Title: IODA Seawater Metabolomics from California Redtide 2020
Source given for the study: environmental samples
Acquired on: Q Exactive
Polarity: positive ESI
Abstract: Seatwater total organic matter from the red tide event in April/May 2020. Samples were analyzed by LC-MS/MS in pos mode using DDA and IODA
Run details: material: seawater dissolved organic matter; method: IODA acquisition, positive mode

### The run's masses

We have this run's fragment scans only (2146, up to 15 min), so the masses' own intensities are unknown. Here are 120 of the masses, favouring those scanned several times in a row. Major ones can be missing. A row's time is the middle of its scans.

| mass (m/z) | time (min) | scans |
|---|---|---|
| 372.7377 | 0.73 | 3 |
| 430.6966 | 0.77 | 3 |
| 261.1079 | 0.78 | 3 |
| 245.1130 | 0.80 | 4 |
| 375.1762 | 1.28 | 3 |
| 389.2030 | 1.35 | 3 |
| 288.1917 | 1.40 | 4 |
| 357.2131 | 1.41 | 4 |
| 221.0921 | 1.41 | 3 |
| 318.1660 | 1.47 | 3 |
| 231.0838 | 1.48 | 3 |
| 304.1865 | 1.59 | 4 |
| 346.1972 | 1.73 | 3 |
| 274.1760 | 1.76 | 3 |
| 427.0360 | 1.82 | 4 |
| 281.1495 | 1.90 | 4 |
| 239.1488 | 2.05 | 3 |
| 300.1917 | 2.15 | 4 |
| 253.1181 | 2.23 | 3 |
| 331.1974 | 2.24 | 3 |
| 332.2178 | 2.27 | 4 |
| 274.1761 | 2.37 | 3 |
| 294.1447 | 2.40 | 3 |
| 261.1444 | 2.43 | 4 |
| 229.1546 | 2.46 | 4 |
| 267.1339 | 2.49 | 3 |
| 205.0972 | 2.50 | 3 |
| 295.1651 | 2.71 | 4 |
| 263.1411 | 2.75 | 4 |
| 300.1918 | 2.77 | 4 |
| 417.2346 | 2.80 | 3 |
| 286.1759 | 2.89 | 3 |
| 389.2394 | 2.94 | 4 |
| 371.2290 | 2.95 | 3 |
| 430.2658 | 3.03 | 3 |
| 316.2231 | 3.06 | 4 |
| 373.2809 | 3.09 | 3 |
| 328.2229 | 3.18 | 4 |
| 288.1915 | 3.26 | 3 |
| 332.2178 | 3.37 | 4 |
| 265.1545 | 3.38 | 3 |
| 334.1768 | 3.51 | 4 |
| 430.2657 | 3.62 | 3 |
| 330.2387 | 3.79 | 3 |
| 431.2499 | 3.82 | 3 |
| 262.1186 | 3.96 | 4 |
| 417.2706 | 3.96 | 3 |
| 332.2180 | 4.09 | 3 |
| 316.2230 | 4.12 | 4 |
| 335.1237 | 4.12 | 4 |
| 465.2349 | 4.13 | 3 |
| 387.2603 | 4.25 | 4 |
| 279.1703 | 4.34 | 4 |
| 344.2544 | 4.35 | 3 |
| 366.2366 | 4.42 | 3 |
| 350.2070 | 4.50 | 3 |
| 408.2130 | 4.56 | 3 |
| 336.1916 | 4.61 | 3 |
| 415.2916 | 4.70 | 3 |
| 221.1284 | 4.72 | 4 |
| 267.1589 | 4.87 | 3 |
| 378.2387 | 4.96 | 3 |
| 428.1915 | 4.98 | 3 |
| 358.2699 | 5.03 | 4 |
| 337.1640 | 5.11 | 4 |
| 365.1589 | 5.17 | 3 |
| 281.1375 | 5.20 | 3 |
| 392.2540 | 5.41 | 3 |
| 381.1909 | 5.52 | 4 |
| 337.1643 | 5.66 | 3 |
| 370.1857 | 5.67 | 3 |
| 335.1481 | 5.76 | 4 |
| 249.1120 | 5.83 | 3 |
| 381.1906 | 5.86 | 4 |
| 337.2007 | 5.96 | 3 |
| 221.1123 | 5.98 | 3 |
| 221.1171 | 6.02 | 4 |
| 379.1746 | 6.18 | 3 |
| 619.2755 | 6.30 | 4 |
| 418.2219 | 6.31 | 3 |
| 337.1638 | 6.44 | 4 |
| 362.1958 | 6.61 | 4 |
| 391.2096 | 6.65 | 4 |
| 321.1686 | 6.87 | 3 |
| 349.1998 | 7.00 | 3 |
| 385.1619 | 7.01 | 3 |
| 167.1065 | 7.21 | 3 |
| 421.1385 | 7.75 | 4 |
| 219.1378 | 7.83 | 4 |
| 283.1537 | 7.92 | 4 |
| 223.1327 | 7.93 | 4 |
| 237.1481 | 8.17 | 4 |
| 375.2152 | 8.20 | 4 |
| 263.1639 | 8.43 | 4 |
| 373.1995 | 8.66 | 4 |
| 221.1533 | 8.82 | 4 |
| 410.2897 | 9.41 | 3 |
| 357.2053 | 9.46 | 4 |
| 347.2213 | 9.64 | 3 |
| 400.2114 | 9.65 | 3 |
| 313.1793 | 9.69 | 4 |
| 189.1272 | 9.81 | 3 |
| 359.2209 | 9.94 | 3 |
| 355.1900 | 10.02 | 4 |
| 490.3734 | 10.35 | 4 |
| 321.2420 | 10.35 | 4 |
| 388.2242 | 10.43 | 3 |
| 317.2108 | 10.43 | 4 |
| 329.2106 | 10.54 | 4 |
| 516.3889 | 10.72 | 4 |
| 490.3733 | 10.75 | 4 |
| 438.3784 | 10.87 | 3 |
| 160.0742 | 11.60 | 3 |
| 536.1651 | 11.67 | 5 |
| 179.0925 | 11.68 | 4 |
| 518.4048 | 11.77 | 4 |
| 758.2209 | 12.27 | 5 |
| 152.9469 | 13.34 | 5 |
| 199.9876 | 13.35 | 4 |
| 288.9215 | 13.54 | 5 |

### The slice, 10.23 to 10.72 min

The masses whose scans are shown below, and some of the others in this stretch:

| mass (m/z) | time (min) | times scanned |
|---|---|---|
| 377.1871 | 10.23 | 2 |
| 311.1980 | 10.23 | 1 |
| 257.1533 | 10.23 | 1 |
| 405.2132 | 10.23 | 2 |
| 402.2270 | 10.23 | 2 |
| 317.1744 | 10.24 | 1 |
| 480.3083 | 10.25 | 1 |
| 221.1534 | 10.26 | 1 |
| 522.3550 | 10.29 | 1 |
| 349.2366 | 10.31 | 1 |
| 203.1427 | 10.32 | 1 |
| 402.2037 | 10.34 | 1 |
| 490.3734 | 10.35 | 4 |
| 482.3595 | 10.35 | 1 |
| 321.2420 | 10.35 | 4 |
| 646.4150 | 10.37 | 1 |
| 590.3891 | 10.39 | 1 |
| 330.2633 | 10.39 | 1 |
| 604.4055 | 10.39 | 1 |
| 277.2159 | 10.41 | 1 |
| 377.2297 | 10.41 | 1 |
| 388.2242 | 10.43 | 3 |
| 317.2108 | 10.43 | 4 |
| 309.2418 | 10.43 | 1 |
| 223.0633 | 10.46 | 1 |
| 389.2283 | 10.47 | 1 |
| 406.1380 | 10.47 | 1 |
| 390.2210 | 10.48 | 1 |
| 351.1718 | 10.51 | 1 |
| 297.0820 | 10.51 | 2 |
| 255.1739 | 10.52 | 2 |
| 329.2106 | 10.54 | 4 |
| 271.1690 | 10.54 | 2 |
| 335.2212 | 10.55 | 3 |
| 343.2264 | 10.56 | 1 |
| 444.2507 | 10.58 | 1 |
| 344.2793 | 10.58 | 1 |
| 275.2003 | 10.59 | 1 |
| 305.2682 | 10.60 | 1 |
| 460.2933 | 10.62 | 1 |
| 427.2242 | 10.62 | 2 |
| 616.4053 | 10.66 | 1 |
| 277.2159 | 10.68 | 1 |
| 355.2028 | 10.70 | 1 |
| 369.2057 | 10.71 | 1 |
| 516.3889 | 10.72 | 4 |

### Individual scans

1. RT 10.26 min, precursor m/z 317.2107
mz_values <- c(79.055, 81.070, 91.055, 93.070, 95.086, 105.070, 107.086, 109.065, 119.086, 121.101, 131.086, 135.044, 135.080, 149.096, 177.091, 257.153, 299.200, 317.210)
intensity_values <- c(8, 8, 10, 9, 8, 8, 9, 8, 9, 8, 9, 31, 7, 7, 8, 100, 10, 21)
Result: Ion C20H29O3+, likely [M+H]+ of C20H28O3; structure open.
Peak formulas, by exact mass: 79.055: C6H7+ | 81.070: C6H9+ | 91.055: C7H7+ | 93.070: C7H9+ | 95.086: C7H11+ | 105.070: C8H9+ | 107.086: C8H11+ | 109.065: C7H9O+ | 119.086: C9H11+ | 121.101: C9H13+ | 131.086: C10H11+ | 135.044: C8H7O2+ | 135.080: C9H11O+ | 149.096: C10H13O+ | 177.091: C11H13O2+ | 257.153: C17H21O2+ loss of C3H8O | 299.200: C20H27O2+ loss of H2O | 317.210: C20H29O3+ (precursor)

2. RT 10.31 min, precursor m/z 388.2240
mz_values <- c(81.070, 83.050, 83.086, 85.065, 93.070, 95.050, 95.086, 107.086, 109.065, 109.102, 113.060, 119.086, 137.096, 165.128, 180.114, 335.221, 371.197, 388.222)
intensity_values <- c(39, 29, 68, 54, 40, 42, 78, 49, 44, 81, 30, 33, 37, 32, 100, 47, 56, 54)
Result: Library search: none. Formula candidates: C21H30N3O4+, score 0.39; C19H35NO5P+, score 0.09. Neutral losses: NH3 to 371.197. Fragments with one fitting formula: 165.128 C11H17O+, 137.096 C9H13O+, 119.086 C9H11+, 113.060 C6H9O2+, 109.102 C8H13+, 109.065 C7H9O+, 107.086 C8H11+, 95.086 C7H11+, 95.050 C6H7O+, 93.070 C7H9+, 85.065 C5H9O+, 83.086 C6H11+, 83.050 C5H7O+, 81.070 C6H9+.

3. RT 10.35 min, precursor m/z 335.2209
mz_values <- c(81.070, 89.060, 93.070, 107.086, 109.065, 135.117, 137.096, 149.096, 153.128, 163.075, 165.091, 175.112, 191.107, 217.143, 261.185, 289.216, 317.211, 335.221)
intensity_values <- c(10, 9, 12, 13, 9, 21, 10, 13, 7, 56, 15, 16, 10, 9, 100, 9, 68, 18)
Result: Composition C20H31O4+; not identified further.
Peak formulas, by exact mass: 81.070: C6H9+ | 93.070: C7H9+ | 107.086: C8H11+ | 109.065: C7H9O+ | 135.117: C10H15+ | 137.096: C9H13O+ | 149.096: C10H13O+ | 153.128: C10H17O+ | 163.075: C10H11O2+ | 165.091: C10H13O2+ | 175.112: C12H15O+ | 191.107: C12H15O2+ | 217.143: C11H21O4+ | 261.185: C17H25O2+ loss of C3H6O2 | 289.216: C19H29O2+ loss of CH2O2 | 317.211: C20H29O3+ loss of H2O | 335.221: C20H31O4+ (precursor)

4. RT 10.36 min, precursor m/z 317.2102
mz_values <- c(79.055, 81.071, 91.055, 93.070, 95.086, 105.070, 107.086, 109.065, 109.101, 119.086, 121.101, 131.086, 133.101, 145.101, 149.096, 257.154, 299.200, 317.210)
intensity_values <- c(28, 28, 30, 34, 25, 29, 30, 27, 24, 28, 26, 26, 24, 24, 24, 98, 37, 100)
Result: Composition C20H29O3+; not identified further.
Peak formulas, by exact mass: 79.055: C6H7+ | 81.071: C6H9+ | 91.055: C7H7+ | 93.070: C7H9+ | 95.086: C7H11+ | 105.070: C8H9+ | 107.086: C8H11+ | 109.065: C7H9O+ | 109.101: C8H13+ | 119.086: C9H11+ | 121.101: C9H13+ | 131.086: C10H11+ | 133.101: C10H13+ | 145.101: C11H13+ | 149.096: C10H13O+ | 257.154: C17H21O2+ loss of C3H8O | 299.200: C20H27O2+ loss of H2O | 317.210: C20H29O3+ (precursor)

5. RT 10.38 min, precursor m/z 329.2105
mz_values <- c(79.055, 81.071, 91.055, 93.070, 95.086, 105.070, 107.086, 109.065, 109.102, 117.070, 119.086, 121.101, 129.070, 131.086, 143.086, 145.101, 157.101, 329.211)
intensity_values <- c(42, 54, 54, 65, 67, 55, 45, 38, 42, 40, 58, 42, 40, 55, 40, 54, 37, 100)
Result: Composition C21H29O3+; not identified further.
Peak formulas, by exact mass: 79.055: C6H7+ | 81.071: C6H9+ | 91.055: C7H7+ | 93.070: C7H9+ | 95.086: C7H11+ | 105.070: C8H9+ | 107.086: C8H11+ | 109.065: C7H9O+ | 109.102: C8H13+ | 117.070: C9H9+ | 119.086: C9H11+ | 121.101: C9H13+ | 129.070: C10H9+ | 131.086: C10H11+ | 143.086: C11H11+ | 145.101: C11H13+ | 157.101: C12H13+ | 329.211: C21H29O3+ (precursor)

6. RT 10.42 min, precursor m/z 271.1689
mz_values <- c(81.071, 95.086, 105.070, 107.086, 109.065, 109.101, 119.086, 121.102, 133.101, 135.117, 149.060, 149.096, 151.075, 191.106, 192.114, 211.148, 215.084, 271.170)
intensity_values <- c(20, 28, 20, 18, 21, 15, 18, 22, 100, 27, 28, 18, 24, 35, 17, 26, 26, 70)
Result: Composition C18H23O2+; not identified further.
Peak formulas, by exact mass: 81.071: C6H9+ | 95.086: C7H11+ | 105.070: C8H9+ | 107.086: C8H11+ | 109.065: C7H9O+ | 109.101: C8H13+ | 119.086: C9H11+ | 121.102: C9H13+ | 133.101: C10H13+ | 135.117: C10H15+ | 149.060: C9H9O2+ | 149.096: C10H13O+ | 151.075: C9H11O2+ | 191.106: C12H15O2+ loss of C6H8 | 192.114: C12H16O2+• | 211.148: C16H19+ loss of C2H4O2 | 271.170: C18H23O2+ (precursor)

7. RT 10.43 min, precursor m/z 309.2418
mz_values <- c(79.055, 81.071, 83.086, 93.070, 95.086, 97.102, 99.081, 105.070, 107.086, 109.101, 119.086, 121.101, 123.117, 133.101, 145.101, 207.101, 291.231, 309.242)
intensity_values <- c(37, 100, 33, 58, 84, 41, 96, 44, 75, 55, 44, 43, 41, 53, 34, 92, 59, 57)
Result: Tentatively the lipid MG 16:2 (C19H34O4, [M+H-H2O]+).
Peak formulas, by exact mass: 79.055: C6H7+ | 81.071: C6H9+ | 83.086: C6H11+ | 93.070: C7H9+ | 95.086: C7H11+ | 97.102: C7H13+ | 99.081: C6H11O+ | 105.070: C8H9+ | 107.086: C8H11+ | 109.101: C8H13+ | 119.086: C9H11+ | 121.101: C9H13+ | 123.117: C9H15+ | 133.101: C10H13+ | 145.101: C11H13+ | 291.231: C19H31O2+ loss of H2O | 309.242: C19H33O3+ (precursor)

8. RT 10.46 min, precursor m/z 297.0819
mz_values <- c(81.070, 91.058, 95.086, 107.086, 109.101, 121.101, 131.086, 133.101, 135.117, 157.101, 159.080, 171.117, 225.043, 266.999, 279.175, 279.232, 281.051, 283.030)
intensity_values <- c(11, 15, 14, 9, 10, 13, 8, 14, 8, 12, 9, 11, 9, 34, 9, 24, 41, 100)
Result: Reads as metal adduct ion.

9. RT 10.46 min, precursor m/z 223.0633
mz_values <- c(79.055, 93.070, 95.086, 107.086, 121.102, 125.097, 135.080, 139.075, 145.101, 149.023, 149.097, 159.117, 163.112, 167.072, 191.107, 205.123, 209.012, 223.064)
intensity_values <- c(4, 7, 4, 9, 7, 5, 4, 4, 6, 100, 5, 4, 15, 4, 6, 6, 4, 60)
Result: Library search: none. Formula: undetermined. Fragments with one fitting formula: 93.070 C7H9+.

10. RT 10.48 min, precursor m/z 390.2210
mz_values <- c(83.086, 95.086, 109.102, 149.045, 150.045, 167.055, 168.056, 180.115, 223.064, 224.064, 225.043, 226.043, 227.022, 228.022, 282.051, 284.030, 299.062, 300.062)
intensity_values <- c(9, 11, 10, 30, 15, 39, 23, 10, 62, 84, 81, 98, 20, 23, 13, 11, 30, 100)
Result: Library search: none. Formula: undetermined. Fragments with one fitting formula: 168.056 C10H6N3+, 109.102 C8H13+, 95.086 C7H11+, 83.086 C6H11+.

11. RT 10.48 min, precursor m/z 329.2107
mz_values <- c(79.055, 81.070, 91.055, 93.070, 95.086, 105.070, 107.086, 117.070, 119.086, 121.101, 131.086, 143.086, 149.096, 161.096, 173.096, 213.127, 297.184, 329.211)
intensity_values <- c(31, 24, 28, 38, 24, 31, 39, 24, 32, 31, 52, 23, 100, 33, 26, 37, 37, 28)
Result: Composition C21H29O3+; not identified further.
Peak formulas, by exact mass: 79.055: C6H7+ | 81.070: C6H9+ | 91.055: C7H7+ | 93.070: C7H9+ | 95.086: C7H11+ | 105.070: C8H9+ | 107.086: C8H11+ | 117.070: C9H9+ | 119.086: C9H11+ | 121.101: C9H13+ | 131.086: C10H11+ | 143.086: C11H11+ | 149.096: C10H13O+ | 161.096: C11H13O+ | 173.096: C12H13O+ | 213.127: C15H17O+ | 297.184: C20H25O2+ loss of CH4O | 329.211: C21H29O3+ (precursor)

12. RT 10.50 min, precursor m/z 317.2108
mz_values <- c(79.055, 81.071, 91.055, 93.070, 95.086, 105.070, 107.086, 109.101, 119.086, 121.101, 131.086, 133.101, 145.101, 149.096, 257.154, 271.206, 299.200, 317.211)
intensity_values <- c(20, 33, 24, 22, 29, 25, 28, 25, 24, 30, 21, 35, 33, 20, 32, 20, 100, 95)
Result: Composition C20H29O3+; not identified further.
Peak formulas, by exact mass: 79.055: C6H7+ | 81.071: C6H9+ | 91.055: C7H7+ | 93.070: C7H9+ | 95.086: C7H11+ | 105.070: C8H9+ | 107.086: C8H11+ | 109.101: C8H13+ | 119.086: C9H11+ | 121.101: C9H13+ | 131.086: C10H11+ | 133.101: C10H13+ | 145.101: C11H13+ | 149.096: C10H13O+ | 257.154: C17H21O2+ loss of C3H8O | 271.206: C19H27O+ loss of CH2O2 | 299.200: C20H27O2+ loss of H2O | 317.211: C20H29O3+ (precursor)

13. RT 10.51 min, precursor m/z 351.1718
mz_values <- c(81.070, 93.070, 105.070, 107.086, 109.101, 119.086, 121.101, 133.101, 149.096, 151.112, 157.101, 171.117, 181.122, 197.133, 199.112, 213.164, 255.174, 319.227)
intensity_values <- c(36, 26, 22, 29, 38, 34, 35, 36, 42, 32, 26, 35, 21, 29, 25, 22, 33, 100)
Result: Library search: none. Formula: undetermined. Fragments with one fitting formula: 171.117 C13H15+, 157.101 C12H13+, 151.112 C10H15O+, 149.096 C10H13O+, 133.101 C10H13+, 121.101 C9H13+, 119.086 C9H11+, 109.101 C8H13+, 107.086 C8H11+, 105.070 C8H9+, 93.070 C7H9+, 81.070 C6H9+.

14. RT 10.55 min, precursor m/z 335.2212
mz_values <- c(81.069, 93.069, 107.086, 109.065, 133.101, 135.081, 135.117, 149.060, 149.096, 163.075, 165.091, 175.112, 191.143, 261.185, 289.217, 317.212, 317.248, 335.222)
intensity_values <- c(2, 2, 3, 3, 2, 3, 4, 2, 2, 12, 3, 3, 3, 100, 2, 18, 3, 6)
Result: Composition C20H31O4+; not identified further.
Peak formulas, by exact mass: 135.117: C10H15+ | 163.075: C10H11O2+ | 261.185: C17H25O2+ loss of C3H6O2 | 317.212: C20H29O3+ loss of H2O | 335.222: C20H31O4+ (precursor)

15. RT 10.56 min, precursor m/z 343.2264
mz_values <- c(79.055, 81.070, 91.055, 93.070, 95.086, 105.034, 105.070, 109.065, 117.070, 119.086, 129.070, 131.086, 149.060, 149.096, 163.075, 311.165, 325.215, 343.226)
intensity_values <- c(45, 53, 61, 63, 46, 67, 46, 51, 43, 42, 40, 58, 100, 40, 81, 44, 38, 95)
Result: Composition C22H31O3+; not identified further.
Peak formulas, by exact mass: 79.055: C6H7+ | 81.070: C6H9+ | 91.055: C7H7+ | 93.070: C7H9+ | 95.086: C7H11+ | 105.034: C7H5O+ | 105.070: C8H9+ | 109.065: C7H9O+ | 117.070: C9H9+ | 119.086: C9H11+ | 129.070: C10H9+ | 131.086: C10H11+ | 149.060: C9H9O2+ | 149.096: C10H13O+ | 163.075: C10H11O2+ | 325.215: C22H29O2+ loss of H2O | 343.226: C22H31O3+ (precursor)

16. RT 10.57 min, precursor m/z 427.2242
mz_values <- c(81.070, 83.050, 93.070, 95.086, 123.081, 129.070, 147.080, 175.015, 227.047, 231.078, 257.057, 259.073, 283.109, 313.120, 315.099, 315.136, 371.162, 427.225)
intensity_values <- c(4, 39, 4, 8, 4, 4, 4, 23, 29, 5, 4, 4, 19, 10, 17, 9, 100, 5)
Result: Ion formula probably C22H36O6P+. This ion alone may not settle the call.
Peak formulas, by exact mass: 83.050: C5H7O+ | 95.086: C7H11+ | 175.015: C6H8O4P+ | 227.047: C10H12O4P+ | 231.078: C10H16O4P+ | 283.109: C14H20O4P+ | 313.120: C15H22O5P+ | 315.099: C14H20O6P+ | 315.136: C15H24O5P+ | 371.162: C18H28O6P+ loss of C4H8 | 427.225: C22H36O6P+ (precursor)

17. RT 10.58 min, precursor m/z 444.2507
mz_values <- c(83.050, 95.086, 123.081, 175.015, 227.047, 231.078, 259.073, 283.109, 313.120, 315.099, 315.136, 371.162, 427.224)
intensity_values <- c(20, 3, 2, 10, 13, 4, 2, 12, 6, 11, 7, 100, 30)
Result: Ion C22H39NO6P+, likely [M+NH4]+ of C22H35O6P; structure open.
Structure candidates for C22H35O6P [M+NH4]+, most likely first: CC1(C)OCC2(CO1)COP(=O)(Oc1ccc(C(C)(C)C)cc1C(C)(C)C)OC2 (in silico), p=0.12 | not listed, p=0.88
Peak formulas, by exact mass: 83.050: C5H7O+ | 175.015: C6H8O4P+ | 227.047: C10H12O4P+ | 283.109: C14H20O4P+ | 313.120: C15H22O5P+ | 315.099: C14H20O6P+ | 315.136: C15H24O5P+ | 371.162: C18H28O6P+ loss of C4H11N | 427.224: C22H36O6P+ loss of NH3

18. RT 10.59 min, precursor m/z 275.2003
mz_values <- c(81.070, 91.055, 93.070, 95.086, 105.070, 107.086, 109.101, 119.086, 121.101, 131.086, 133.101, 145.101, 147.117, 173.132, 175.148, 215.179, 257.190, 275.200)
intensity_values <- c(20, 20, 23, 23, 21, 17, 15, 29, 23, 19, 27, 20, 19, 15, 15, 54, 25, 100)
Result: Composition C18H27O2+; not identified further.
Peak formulas, by exact mass: 81.070: C6H9+ | 91.055: C7H7+ | 93.070: C7H9+ | 95.086: C7H11+ | 105.070: C8H9+ | 107.086: C8H11+ | 109.101: C8H13+ | 119.086: C9H11+ | 121.101: C9H13+ | 131.086: C10H11+ | 133.101: C10H13+ | 145.101: C11H13+ | 147.117: C11H15+ | 173.132: C13H17+ | 175.148: C13H19+ | 215.179: C16H23+ loss of C2H4O2 | 257.190: C18H25O+ loss of H2O | 275.200: C18H27O2+ (precursor)

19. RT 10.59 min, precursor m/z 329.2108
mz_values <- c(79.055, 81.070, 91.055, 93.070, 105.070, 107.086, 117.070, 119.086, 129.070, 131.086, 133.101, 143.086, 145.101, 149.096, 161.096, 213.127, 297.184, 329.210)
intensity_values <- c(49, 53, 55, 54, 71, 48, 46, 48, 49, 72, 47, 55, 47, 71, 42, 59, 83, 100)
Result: Composition C21H29O3+; not identified further.
Peak formulas, by exact mass: 79.055: C6H7+ | 81.070: C6H9+ | 91.055: C7H7+ | 93.070: C7H9+ | 105.070: C8H9+ | 107.086: C8H11+ | 117.070: C9H9+ | 119.086: C9H11+ | 129.070: C10H9+ | 131.086: C10H11+ | 133.101: C10H13+ | 143.086: C11H11+ | 145.101: C11H13+ | 149.096: C10H13O+ | 161.096: C11H13O+ | 213.127: C15H17O+ | 297.184: C20H25O2+ loss of CH4O | 329.210: C21H29O3+ (precursor)

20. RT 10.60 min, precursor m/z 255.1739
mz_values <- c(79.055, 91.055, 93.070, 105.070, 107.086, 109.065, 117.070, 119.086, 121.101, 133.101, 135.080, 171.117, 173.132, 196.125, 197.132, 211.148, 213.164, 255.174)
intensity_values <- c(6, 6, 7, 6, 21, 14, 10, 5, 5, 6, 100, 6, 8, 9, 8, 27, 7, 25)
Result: Composition C18H23O+; not identified further.
Peak formulas, by exact mass: 79.055: C6H7+ | 91.055: C7H7+ | 93.070: C7H9+ | 105.070: C8H9+ | 107.086: C8H11+ | 109.065: C7H9O+ | 117.070: C9H9+ | 119.086: C9H11+ | 121.101: C9H13+ | 133.101: C10H13+ | 135.080: C9H11O+ | 171.117: C13H15+ loss of C5H8O | 173.132: C13H17+ loss of C5H6O | 197.132: C15H17+ loss of C3H6O | 211.148: C16H19+ loss of C2H4O | 213.164: C16H21+ loss of C2H2O | 255.174: C18H23O+ (precursor)

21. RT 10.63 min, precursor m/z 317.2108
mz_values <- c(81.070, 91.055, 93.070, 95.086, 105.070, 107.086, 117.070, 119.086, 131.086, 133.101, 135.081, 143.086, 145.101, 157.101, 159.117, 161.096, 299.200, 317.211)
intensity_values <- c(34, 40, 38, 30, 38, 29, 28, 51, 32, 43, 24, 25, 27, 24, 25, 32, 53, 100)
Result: Composition C20H29O3+; not identified further.
Peak formulas, by exact mass: 81.070: C6H9+ | 91.055: C7H7+ | 93.070: C7H9+ | 95.086: C7H11+ | 105.070: C8H9+ | 107.086: C8H11+ | 117.070: C9H9+ | 119.086: C9H11+ | 131.086: C10H11+ | 133.101: C10H13+ | 135.081: C9H11O+ | 143.086: C11H11+ | 145.101: C11H13+ | 157.101: C12H13+ | 159.117: C12H15+ | 161.096: C11H13O+ | 299.200: C20H27O2+ loss of H2O | 317.211: C20H29O3+ (precursor)

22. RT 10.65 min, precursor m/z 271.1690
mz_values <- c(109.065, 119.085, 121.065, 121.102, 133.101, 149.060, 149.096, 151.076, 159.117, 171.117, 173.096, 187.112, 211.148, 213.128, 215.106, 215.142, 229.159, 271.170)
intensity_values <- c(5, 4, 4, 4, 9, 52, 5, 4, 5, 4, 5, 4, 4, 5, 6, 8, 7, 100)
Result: Composition C18H23O2+; not identified further.
Peak formulas, by exact mass: 109.065: C7H9O+ | 119.085: C9H11+ | 121.065: C8H9O+ | 121.102: C9H13+ | 133.101: C10H13+ | 149.060: C9H9O2+ | 149.096: C10H13O+ | 151.076: C9H11O2+ | 159.117: C12H15+ | 171.117: C13H15+ | 173.096: C12H13O+ loss of C6H10O | 187.112: C13H15O+ loss of C5H8O | 211.148: C16H19+ loss of C2H4O2 | 213.128: C15H17O+ loss of C3H6O | 215.106: C14H15O2+ loss of C4H8 | 215.142: C15H19O+ loss of C3H4O | 229.159: C16H21O+ loss of C2H2O | 271.170: C18H23O2+ (precursor)

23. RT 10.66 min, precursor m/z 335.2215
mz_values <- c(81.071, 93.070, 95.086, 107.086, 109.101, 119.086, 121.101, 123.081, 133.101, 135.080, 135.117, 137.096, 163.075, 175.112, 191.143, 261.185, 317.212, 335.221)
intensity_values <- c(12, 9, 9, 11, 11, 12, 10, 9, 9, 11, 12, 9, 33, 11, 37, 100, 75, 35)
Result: Composition C20H31O4+; not identified further.
Peak formulas, by exact mass: 81.071: C6H9+ | 93.070: C7H9+ | 95.086: C7H11+ | 107.086: C8H11+ | 109.101: C8H13+ | 119.086: C9H11+ | 121.101: C9H13+ | 123.081: C8H11O+ | 133.101: C10H13+ | 135.080: C9H11O+ | 135.117: C10H15+ | 137.096: C9H13O+ | 163.075: C10H11O2+ | 175.112: C12H15O+ | 191.143: C13H19O+ | 261.185: C17H25O2+ loss of C3H6O2 | 317.212: C20H29O3+ loss of H2O | 335.221: C20H31O4+ (precursor)

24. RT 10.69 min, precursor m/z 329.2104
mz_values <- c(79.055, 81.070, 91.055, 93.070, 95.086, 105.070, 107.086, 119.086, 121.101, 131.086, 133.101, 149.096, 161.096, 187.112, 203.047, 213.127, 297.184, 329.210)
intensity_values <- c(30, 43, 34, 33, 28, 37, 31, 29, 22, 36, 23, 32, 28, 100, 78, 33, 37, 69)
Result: Composition C21H29O3+; not identified further.
Peak formulas, by exact mass: 79.055: C6H7+ | 81.070: C6H9+ | 91.055: C7H7+ | 93.070: C7H9+ | 95.086: C7H11+ | 105.070: C8H9+ | 107.086: C8H11+ | 119.086: C9H11+ | 121.101: C9H13+ | 131.086: C10H11+ | 133.101: C10H13+ | 149.096: C10H13O+ | 161.096: C11H13O+ | 187.112: C13H15O+ | 213.127: C15H17O+ | 297.184: C20H25O2+ loss of CH4O | 329.210: C21H29O3+ (precursor)

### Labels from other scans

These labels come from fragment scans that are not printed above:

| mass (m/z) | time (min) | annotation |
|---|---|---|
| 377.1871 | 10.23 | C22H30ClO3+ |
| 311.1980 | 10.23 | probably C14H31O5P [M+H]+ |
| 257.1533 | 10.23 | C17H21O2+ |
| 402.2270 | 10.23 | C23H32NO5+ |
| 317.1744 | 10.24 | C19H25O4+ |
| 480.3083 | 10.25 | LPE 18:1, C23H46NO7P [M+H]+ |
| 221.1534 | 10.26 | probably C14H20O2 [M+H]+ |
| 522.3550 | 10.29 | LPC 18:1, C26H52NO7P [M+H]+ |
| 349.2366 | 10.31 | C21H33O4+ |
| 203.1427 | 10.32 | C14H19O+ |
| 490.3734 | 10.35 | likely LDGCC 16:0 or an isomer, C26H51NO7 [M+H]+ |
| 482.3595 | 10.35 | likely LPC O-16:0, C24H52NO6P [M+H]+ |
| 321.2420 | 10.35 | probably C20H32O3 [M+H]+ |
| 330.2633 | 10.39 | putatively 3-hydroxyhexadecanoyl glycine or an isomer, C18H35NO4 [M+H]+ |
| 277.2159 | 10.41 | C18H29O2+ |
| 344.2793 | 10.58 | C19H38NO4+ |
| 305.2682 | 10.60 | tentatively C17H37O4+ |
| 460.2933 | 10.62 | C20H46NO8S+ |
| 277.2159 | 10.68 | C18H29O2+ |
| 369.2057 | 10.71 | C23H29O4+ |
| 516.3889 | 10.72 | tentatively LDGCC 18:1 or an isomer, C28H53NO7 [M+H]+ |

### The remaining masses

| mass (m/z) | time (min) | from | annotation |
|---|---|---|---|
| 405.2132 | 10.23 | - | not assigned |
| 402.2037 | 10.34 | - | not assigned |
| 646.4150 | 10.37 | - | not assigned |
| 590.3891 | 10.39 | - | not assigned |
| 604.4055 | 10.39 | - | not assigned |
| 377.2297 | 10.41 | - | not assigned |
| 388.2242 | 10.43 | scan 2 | not assigned |
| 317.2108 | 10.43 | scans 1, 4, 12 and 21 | probably C20H28O3 [M+H]+ |
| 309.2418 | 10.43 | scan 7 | tentatively MG 16:2, C19H34O4 [M+H-H2O]+ |
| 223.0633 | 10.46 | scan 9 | not assigned |
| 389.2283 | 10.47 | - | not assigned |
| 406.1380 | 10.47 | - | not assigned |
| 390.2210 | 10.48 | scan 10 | not assigned |
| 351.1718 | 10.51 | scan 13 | not assigned |
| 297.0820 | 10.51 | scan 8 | probably a metal adduct ion |
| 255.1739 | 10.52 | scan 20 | C18H23O+ |
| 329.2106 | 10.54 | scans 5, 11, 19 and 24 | C21H29O3+ |
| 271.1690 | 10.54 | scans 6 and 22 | C18H23O2+ |
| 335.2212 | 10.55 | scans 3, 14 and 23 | C20H31O4+ |
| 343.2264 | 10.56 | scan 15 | C22H31O3+ |
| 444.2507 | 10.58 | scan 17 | probably C22H35O6P [M+NH4]+ |
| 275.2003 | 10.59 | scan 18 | C18H27O2+ |
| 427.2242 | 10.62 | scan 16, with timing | probably [M+H]+ of the molecule that gives 444.2507 (C22H35O6P) |
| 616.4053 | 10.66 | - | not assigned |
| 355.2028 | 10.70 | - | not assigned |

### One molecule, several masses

- At 10.58 min, 2 masses probably come from one molecule, C22H35O6P: 444.2507 [M+NH4]+ and 427.2242 [M+H]+.